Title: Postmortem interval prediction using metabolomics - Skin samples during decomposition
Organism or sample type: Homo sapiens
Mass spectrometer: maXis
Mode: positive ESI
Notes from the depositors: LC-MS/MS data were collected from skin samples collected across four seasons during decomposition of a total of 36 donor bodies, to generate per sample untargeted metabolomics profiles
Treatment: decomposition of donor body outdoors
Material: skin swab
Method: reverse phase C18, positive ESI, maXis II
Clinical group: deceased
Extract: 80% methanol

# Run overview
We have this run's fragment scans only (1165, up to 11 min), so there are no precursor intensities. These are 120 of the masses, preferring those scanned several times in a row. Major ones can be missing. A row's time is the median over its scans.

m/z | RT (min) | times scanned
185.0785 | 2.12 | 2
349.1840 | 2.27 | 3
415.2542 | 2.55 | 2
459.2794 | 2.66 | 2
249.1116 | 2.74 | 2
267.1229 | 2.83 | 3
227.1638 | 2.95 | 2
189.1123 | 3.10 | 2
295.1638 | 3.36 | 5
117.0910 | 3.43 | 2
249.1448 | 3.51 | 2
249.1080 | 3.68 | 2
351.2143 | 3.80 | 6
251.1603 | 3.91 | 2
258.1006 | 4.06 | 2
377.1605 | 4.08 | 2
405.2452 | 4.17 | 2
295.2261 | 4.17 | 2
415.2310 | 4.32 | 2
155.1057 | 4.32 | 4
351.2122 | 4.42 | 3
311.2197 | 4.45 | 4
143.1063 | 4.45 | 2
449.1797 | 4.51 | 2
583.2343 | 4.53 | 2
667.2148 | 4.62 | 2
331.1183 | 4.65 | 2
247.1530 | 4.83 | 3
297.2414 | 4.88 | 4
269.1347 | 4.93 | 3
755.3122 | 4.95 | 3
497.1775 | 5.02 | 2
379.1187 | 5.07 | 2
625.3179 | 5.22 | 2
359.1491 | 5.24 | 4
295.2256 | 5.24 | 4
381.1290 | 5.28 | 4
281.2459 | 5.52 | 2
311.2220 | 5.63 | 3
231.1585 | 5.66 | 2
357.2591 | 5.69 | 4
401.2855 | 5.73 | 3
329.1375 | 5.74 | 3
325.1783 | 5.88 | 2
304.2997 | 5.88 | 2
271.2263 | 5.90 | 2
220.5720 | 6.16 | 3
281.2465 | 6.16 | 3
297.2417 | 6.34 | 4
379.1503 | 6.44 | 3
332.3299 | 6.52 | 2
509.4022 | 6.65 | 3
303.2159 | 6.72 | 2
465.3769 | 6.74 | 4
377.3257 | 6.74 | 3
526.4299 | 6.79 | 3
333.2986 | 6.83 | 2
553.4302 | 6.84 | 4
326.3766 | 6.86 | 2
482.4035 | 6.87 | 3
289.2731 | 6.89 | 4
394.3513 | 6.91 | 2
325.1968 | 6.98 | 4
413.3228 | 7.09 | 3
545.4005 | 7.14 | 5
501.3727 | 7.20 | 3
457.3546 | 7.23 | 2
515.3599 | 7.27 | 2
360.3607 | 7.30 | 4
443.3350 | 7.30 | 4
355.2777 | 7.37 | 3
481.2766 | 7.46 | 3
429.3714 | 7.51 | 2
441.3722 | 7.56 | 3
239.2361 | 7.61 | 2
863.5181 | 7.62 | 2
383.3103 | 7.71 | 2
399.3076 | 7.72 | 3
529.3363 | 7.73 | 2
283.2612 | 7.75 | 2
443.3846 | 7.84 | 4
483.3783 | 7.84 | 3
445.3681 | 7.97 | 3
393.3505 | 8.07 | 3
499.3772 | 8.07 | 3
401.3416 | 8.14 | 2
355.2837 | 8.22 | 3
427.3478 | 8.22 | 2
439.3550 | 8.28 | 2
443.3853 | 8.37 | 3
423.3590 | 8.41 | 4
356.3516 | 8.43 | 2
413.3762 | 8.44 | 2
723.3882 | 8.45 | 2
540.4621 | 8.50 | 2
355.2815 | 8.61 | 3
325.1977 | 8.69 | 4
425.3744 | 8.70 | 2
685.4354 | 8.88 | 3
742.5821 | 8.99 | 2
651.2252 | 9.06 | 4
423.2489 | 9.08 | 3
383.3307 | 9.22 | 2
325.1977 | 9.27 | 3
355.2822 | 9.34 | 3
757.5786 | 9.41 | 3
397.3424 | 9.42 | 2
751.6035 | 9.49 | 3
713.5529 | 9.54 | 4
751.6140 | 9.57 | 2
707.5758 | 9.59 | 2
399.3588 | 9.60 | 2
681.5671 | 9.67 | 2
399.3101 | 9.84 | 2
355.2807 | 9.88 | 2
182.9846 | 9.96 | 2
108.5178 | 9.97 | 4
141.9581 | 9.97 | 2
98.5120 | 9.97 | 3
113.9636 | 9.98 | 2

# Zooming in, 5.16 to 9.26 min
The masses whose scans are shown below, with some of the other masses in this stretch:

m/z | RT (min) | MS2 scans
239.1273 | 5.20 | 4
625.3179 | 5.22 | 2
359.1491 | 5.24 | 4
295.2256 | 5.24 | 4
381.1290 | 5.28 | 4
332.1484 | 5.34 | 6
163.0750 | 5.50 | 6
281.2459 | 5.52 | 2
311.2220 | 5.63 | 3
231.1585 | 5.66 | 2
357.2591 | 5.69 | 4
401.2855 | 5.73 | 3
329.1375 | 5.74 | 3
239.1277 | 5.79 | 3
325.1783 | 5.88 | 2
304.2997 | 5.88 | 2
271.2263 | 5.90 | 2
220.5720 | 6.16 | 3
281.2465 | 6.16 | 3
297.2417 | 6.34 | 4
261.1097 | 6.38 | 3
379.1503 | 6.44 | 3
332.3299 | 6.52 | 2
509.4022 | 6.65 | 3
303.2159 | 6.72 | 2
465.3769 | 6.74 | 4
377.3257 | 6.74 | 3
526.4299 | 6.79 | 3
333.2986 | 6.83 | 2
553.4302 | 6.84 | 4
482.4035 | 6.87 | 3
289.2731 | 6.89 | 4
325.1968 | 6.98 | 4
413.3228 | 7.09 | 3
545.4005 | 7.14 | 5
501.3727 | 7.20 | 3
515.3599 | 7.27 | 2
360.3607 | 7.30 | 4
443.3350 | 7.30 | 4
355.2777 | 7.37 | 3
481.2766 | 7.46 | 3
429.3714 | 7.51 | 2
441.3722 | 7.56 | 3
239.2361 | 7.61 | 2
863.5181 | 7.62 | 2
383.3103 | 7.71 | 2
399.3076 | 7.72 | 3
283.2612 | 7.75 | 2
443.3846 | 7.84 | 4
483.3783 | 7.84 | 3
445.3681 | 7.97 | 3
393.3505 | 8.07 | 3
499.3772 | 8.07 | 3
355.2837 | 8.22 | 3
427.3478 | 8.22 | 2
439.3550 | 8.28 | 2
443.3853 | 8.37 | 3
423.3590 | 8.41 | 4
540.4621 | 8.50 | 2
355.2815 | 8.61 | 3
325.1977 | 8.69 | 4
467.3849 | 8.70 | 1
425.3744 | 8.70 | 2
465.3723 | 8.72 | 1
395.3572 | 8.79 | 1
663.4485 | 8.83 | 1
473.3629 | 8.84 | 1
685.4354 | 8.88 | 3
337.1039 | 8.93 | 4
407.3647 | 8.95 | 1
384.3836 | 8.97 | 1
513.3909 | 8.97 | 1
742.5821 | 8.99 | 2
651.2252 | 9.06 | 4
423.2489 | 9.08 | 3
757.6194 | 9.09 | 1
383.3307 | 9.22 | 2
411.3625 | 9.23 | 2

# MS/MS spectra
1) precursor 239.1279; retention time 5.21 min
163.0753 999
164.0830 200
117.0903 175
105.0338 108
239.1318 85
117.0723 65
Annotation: Assigned product ions: 163.0753 C10H11O2+, 117.0903 C6H13O2+, 105.0338 C7H5O+. Likely formula C13H18O4 ([M+H]+, ion C13H19O4+). Estimated probability 0.96.

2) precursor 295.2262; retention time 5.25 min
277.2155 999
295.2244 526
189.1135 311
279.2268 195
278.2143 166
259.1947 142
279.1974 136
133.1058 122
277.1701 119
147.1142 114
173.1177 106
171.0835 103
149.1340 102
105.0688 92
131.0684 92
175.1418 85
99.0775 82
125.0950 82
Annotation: Ion formula C18H31O3+; adduct and structure open. Estimated probability 0.97.

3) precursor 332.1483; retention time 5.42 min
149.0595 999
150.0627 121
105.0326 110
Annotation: Peaks explained: 149.0595 C9H9O2+, 105.0326 C7H5O+. [M+NH4]+ of C18H18O5: Diethylene glycol dibenzoate, O=C(OCCOCCOC(=O)c1ccccc1)c1ccccc1. Estimated probability 0.97.
Candidates for C18H18O5 [M+NH4]+, with the chance of each:
  Diethylene glycol dibenzoate, O=C(OCCOCCOC(=O)c1ccccc1)c1ccccc1 (0.97)
  not listed (0.03)

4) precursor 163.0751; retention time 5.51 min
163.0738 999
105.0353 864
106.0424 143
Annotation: Ion formula C10H11O2+; adduct and structure open. Estimated probability 1.00.
Candidates for C10H10O2 [M+H]+, with the chance of each:
  Benzoylacetone, CC(=O)CC(=O)c1ccccc1 (0.15)
  Allyl benzoate, C=CCOC(=O)c1ccccc1 (0.15)
  not listed (0.70)

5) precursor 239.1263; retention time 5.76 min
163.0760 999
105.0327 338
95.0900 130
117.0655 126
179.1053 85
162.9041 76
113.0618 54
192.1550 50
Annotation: Likely formula C13H18O4 ([M+H]+, ion C13H19O4+). Estimated probability 0.93.

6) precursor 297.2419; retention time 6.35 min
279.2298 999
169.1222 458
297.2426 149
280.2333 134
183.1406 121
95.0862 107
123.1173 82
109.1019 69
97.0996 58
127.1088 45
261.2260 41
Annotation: Ion formula C18H33O3+; adduct and structure open. Estimated probability 1.00.

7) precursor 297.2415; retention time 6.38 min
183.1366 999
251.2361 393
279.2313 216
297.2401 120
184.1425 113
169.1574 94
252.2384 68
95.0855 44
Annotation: Ion formula C18H33O3+; adduct and structure open. Estimated probability 0.99.

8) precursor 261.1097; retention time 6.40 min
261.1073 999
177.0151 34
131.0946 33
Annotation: Likely formula C13H18O4 ([M+Na]+, ion C13H18NaO4+). Another ion of the same compound would help confirm this. Estimated probability 0.93.

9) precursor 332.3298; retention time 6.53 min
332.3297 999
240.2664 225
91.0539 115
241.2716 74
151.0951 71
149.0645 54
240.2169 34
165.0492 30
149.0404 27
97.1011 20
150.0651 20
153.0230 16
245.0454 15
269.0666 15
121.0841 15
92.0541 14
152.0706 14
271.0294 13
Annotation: Assigned product ions: 240.2664 C16H34N+, 97.1011 C7H13+, 91.0539 C7H7+. Benzyl-dimethyl-tetradecylammonium, CCCCCCCCCCCCCC[N+](C)(C)Cc1ccccc1 or a close isomer (C23H42N, [M]+). Estimated probability 1.00. Likely class: Benzene and substituted derivatives.
Candidates, with the chance of each:
  Benzyl-dimethyl-tetradecylammonium, CCCCCCCCCCCCCC[N+](C)(C)Cc1ccccc1 as [M]+ (0.44)
  N-benzyl-14-methylpentadecan-1-amine, CC(C)CCCCCCCCCCCCCNCc1ccccc1 as [M+H]+ (0.05)
  Piptamine(antibiotic), CCCCCCCCCCCCCCCN(C)Cc1ccccc1 as [M+H]+ (0.05)
  not listed (0.46)

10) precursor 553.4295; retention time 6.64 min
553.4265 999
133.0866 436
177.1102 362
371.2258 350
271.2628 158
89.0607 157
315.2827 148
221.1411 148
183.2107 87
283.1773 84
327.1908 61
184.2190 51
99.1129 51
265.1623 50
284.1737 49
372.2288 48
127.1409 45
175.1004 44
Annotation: Fragments: 371.2258 C16H35O9+, 133.0866 C6H13O3+. Likely formula C29H60O9 ([M+H]+, ion C29H61O9+). Estimated probability 0.92.
Candidates for C29H60O9 [M+H]+, with the chance of each:
  CCCCCCCCCCCCCOCCOCCOCCOCCOCCOCCOCCOCCO (0.36)
  CC(C)CCCCCCCCCCOCCOCCOCCOCCOCCOCCOCCOCCO (0.05)
  not listed (0.59)

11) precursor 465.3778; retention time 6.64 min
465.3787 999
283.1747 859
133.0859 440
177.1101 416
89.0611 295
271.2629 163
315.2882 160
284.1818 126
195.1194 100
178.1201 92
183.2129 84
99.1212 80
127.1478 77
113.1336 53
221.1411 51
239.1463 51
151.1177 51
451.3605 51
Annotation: Assigned product ions: 315.2882 C19H39O3+, 283.1747 C12H27O7+, 271.2629 C17H35O2+, 183.2129 C13H27+, 127.1478 C9H19+, 113.1336 C8H17+. Likely formula C25H52O7 ([M+H]+, ion C25H53O7+). Estimated probability 0.95.
Candidates for C25H52O7 [M+H]+, with the chance of each:
  CCCCCCCCCCCCCOCCOCCOCCOCCOCCOCCO (0.34)
  CC(C)CCCCCCCCCCOCCOCCOCCOCCOCCOCCO (0.13)
  not listed (0.53)

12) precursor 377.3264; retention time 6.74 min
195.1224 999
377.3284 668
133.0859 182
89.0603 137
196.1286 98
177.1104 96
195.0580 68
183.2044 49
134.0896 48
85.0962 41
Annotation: Likely formula C21H44O5 ([M+H]+, ion C21H45O5+). Estimated probability 0.91.
Candidates for C21H44O5 [M+H]+, with the chance of each:
  2-[2-[2-(2-tridecoxyethoxy)ethoxy]ethoxy]ethanol, CCCCCCCCCCCCCOCCOCCOCCOCCO (0.43)
  2-[2-[2-[2-(11-methyldodecoxy)ethoxy]ethoxy]ethoxy]ethanol, CC(C)CCCCCCCCCCOCCOCCOCCOCCO (0.05)
  not listed (0.52)

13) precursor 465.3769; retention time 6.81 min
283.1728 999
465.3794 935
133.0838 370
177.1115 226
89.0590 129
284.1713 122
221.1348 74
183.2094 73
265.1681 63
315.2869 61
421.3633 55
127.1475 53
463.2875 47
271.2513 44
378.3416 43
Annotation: Peaks explained: 315.2869 C19H39O3+, 283.1728 C12H27O7+, 183.2094 C13H27+, 127.1475 C9H19+. Likely formula C25H52O7 ([M+H]+, ion C25H53O7+). Estimated probability 0.93.
Candidates for C25H52O7 [M+H]+, with the chance of each:
  CCCCCCCCCCCCCOCCOCCOCCOCCOCCOCCO (0.21)
  CC(C)CCCCCCCCCCOCCOCCOCCOCCOCCOCCO (0.12)
  not listed (0.67)

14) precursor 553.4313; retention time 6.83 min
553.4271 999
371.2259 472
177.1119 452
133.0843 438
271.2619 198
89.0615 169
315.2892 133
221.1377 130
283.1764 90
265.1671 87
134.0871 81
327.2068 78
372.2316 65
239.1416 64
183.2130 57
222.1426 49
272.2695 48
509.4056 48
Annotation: Likely formula C29H60O9 ([M+H]+, ion C29H61O9+). Estimated probability 0.96. Likely class: Organooxygen compounds.
Candidates for C29H60O9 [M+H]+, with the chance of each:
  CCCCCCCCCCCCCOCCOCCOCCOCCOCCOCCOCCOCCO (0.36)
  CC(C)CCCCCCCCCCOCCOCCOCCOCCOCCOCCOCCOCCO (0.05)
  not listed (0.59)

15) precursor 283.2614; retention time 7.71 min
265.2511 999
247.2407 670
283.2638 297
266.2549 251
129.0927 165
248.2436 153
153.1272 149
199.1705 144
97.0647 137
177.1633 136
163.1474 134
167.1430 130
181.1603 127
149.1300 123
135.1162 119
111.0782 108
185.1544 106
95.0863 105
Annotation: Assigned ions: 265.2511 C18H33O+, 247.2407 C18H31+, 153.1272 C10H17O+, 129.0927 C7H13O2+. Ion formula C18H35O2+; adduct and structure open. Estimated probability 1.00.

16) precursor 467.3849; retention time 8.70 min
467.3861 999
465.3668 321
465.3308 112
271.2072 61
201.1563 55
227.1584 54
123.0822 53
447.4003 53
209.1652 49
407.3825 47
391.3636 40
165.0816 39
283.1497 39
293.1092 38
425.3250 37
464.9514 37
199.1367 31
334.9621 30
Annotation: Ion formula C30H52NaO2+; adduct and structure open. Another ion of the same compound would help confirm this.

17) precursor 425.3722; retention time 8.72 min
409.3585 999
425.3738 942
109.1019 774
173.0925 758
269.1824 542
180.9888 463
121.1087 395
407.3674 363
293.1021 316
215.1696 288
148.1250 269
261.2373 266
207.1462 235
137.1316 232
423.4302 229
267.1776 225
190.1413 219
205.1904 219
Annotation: Best ion formula, uncertain: C30H49O+. This scan alone may not settle the call. Much of the strong signal is not assigned to this ion.

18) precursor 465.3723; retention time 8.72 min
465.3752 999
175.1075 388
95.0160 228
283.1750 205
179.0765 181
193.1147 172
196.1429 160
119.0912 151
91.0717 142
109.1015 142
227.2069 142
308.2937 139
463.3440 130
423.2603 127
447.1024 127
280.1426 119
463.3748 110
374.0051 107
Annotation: Best ion formula, uncertain: C30H50NaO2+. Another ion of the same compound would help confirm this.

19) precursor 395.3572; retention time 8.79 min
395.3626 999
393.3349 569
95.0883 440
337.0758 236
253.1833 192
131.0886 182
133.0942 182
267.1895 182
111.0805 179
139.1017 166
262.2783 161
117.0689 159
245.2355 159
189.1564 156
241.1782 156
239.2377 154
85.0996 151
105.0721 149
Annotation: By mass alone: 85.0996 C6H13+.

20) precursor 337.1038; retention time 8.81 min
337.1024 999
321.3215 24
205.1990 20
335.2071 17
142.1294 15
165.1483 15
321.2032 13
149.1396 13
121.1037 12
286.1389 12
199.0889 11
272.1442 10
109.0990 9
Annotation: Ion formula C18H18NaO5+; adduct and structure open. Another ion of the same compound would help confirm this.

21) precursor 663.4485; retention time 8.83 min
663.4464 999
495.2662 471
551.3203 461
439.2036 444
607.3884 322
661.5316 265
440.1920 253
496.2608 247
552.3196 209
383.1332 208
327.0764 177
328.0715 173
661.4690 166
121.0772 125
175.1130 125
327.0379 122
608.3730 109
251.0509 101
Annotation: Losses from the precursor: C4H8 to 607.3884. [M+H]+ of C42H63O4P; a weak lead is Tris(2,4-di-tert-butylphenyl)phosphate, CC(C)(C)c1ccc(OP(=O)(Oc2ccc(C(C)(C)C)cc2C(C)(C)C)Oc2ccc(C(C)(C)C)cc2C(C)(C)C)c(C(C)(C)C)c1 or something close to it.

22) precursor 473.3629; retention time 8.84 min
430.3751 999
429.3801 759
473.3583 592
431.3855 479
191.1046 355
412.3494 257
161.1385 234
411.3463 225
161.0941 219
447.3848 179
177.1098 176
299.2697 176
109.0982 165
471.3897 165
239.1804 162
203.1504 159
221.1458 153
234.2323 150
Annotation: Best ion formula, uncertain: C30H49O4+. This scan alone may not settle the call. Much of the strong signal is not assigned to this ion.

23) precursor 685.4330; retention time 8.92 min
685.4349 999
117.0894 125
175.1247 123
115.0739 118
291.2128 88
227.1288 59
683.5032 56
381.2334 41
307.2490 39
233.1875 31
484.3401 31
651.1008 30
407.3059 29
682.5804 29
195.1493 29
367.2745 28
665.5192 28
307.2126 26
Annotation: Appears at about the same time as scan 21, and together they fit one molecule, C42H63O4P, as [M+H]+ there and [M+Na]+ here. So this ion is probably C42H63NaO4P+.

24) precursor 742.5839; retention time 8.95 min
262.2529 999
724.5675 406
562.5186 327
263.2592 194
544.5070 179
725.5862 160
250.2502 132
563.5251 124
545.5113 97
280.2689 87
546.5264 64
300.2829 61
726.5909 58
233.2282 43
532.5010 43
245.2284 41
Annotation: Ion formula C42H80NO9+; adduct and structure open. Estimated probability 0.99.

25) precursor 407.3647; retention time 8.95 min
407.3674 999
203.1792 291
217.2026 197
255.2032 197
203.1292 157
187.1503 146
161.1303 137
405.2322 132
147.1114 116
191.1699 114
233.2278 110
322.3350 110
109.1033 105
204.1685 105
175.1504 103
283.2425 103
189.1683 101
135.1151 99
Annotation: Best ion formula, uncertain: C30H47+. This scan alone may not settle the call.

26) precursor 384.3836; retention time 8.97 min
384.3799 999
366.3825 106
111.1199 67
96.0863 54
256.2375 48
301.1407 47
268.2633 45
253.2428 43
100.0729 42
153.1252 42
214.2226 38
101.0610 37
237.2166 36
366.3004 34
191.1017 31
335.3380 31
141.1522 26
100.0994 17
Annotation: Best ion formula, uncertain: C24H50NO2+. This scan alone may not settle the call.

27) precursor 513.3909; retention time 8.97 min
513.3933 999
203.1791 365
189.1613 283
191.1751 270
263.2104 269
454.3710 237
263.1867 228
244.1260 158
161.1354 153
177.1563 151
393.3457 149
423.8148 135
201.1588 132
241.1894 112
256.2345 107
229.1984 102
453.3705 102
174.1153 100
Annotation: Losses from the precursor: C2H4O2 to 453.3705. Ion formula C33H53O4+; adduct and structure open. This scan alone may not settle the call. Much of the strong signal is not assigned to this ion.

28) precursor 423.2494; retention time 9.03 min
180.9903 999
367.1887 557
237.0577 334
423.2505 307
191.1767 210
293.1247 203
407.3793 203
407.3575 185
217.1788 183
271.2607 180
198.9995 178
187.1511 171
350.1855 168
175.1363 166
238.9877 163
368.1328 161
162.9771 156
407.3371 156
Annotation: Losses from the precursor: C4H8 to 367.1887. Best ion formula, uncertain: C20H40O7P+. This scan alone may not settle the call. Much of the strong signal is not assigned to this ion.

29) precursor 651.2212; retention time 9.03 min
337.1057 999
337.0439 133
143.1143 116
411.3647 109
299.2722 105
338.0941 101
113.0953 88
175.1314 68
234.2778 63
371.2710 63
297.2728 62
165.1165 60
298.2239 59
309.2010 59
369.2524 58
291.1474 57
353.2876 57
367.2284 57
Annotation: Ion formula C36H36NaO10+; adduct and structure open. This scan alone may not settle the call. Estimated probability 0.95.

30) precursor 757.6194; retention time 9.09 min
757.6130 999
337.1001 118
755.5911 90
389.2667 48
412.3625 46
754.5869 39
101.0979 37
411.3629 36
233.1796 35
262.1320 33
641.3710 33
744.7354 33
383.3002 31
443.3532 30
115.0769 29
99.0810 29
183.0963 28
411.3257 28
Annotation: By mass alone: 115.0769 C6H11O2+, 101.0979 C6H13O+.

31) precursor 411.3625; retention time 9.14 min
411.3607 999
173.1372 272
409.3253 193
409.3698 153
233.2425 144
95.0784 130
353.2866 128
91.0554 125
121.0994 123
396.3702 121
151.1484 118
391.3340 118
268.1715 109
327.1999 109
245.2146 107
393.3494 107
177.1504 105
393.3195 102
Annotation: Best ion formula, uncertain: C29H47O+. This scan alone may not settle the call.

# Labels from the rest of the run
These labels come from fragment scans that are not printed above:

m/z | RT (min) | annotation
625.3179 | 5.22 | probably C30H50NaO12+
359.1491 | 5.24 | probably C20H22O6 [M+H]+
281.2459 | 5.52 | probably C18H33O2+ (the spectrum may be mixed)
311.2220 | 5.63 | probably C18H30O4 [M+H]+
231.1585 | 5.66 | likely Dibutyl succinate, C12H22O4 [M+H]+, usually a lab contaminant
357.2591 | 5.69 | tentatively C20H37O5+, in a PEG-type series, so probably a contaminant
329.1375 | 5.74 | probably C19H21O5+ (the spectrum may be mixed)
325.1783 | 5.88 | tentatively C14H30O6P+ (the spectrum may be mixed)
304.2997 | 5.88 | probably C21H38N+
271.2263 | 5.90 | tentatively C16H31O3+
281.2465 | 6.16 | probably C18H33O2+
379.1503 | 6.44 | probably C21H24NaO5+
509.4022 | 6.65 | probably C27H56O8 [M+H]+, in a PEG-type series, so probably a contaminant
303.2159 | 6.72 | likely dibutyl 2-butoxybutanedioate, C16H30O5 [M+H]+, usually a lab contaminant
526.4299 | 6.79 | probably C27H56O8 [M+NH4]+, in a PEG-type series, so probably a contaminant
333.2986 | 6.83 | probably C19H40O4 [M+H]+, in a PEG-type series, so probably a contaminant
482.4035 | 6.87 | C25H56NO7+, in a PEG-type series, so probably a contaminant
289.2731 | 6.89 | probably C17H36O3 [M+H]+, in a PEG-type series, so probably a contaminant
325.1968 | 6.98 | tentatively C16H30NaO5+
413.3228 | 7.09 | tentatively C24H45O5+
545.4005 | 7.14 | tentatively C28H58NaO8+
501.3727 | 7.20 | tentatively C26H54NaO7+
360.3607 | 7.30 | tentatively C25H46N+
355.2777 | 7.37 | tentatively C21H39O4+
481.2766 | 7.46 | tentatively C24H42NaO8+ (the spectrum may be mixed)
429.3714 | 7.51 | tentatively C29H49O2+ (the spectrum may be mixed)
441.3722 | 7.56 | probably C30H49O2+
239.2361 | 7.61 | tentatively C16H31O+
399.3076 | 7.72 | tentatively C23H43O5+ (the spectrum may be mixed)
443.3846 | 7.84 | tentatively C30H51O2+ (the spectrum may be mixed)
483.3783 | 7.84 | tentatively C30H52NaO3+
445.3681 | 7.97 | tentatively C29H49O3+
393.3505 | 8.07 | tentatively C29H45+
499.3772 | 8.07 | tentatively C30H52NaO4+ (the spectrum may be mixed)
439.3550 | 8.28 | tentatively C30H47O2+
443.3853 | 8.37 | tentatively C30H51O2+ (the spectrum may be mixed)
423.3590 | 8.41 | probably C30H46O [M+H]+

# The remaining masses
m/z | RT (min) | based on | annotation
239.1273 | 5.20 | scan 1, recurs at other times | probably C13H18O4 [M+H]+ (perhaps background, or a peak's tail)
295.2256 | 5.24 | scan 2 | C18H31O3+
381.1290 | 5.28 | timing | probably [M+Na]+ of the molecule that gives 359.1491 (C20H22O6)
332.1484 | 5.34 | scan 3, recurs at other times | Diethylene glycol dibenzoate, C18H18O5 [M+NH4]+, usually a lab contaminant (perhaps background, or a peak's tail)
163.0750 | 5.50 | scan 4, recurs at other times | C10H11O2+ (perhaps background, or a peak's tail)
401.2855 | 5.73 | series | probably a PEG-type polymer or detergent, one of a series with steps of C2H4O
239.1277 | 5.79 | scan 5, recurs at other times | probably C13H18O4 [M+H]+ (perhaps background, or a peak's tail)
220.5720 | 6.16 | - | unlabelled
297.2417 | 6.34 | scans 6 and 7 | C18H33O3+
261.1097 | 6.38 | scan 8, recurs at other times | probably C13H18O4 [M+Na]+ (perhaps background, or a peak's tail)
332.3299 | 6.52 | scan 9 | Benzyl-dimethyl-tetradecylammonium or an isomer, C23H42N [M]+, usually a lab contaminant
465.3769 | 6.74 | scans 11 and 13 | probably C25H52O7 [M+H]+, in a PEG-type series, so probably a contaminant
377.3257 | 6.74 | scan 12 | probably C21H44O5 [M+H]+, in a PEG-type series, so probably a contaminant
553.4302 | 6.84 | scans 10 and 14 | probably C29H60O9 [M+H]+, in a PEG-type series, so probably a contaminant
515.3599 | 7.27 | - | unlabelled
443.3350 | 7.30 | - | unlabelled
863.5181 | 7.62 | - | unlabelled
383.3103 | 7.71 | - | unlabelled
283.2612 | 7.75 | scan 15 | C18H35O2+
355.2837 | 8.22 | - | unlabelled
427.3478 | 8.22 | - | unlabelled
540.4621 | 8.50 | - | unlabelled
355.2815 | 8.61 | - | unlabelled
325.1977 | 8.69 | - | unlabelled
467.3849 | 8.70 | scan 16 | probably C30H52NaO2+
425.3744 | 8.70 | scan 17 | tentatively C30H49O+ (the spectrum may be mixed)
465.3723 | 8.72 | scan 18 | tentatively C30H50NaO2+
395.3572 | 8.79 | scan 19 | unlabelled
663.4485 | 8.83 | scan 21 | tentatively Tris(2,4-di-tert-butylphenyl)phosphate or an isomer, C42H63O4P [M+H]+, usually a lab contaminant
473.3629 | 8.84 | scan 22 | tentatively C30H49O4+ (the spectrum may be mixed)
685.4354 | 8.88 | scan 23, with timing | probably [M+Na]+ of the molecule that gives 663.4485 (tentatively Tris(2,4-di-tert-butylphenyl)phosphate or an isomer), usually a lab contaminant
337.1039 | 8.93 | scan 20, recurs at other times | probably C18H18NaO5+ (perhaps background, or a peak's tail)
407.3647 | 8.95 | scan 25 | tentatively C30H47+
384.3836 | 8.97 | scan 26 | tentatively C24H50NO2+
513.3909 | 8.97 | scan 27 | probably C33H53O4+ (the spectrum may be mixed)
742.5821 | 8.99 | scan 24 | C42H80NO9+
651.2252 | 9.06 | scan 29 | probably C36H36NaO10+
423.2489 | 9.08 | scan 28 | tentatively C20H40O7P+ (the spectrum may be mixed)
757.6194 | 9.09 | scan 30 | unlabelled
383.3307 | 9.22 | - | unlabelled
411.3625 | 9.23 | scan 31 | tentatively C29H47O+

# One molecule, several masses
- At 5.24 min, 2 masses probably come from one molecule, C20H22O6: 359.1491 [M+H]+ and 381.1290 [M+Na]+.
- At 8.83 min, 2 masses probably come from one molecule, tentatively Tris(2,4-di-tert-butylphenyl)phosphate or an isomer (C42H63O4P), usually a lab contaminant: 663.4485 [M+H]+ and 685.4354 [M+Na]+.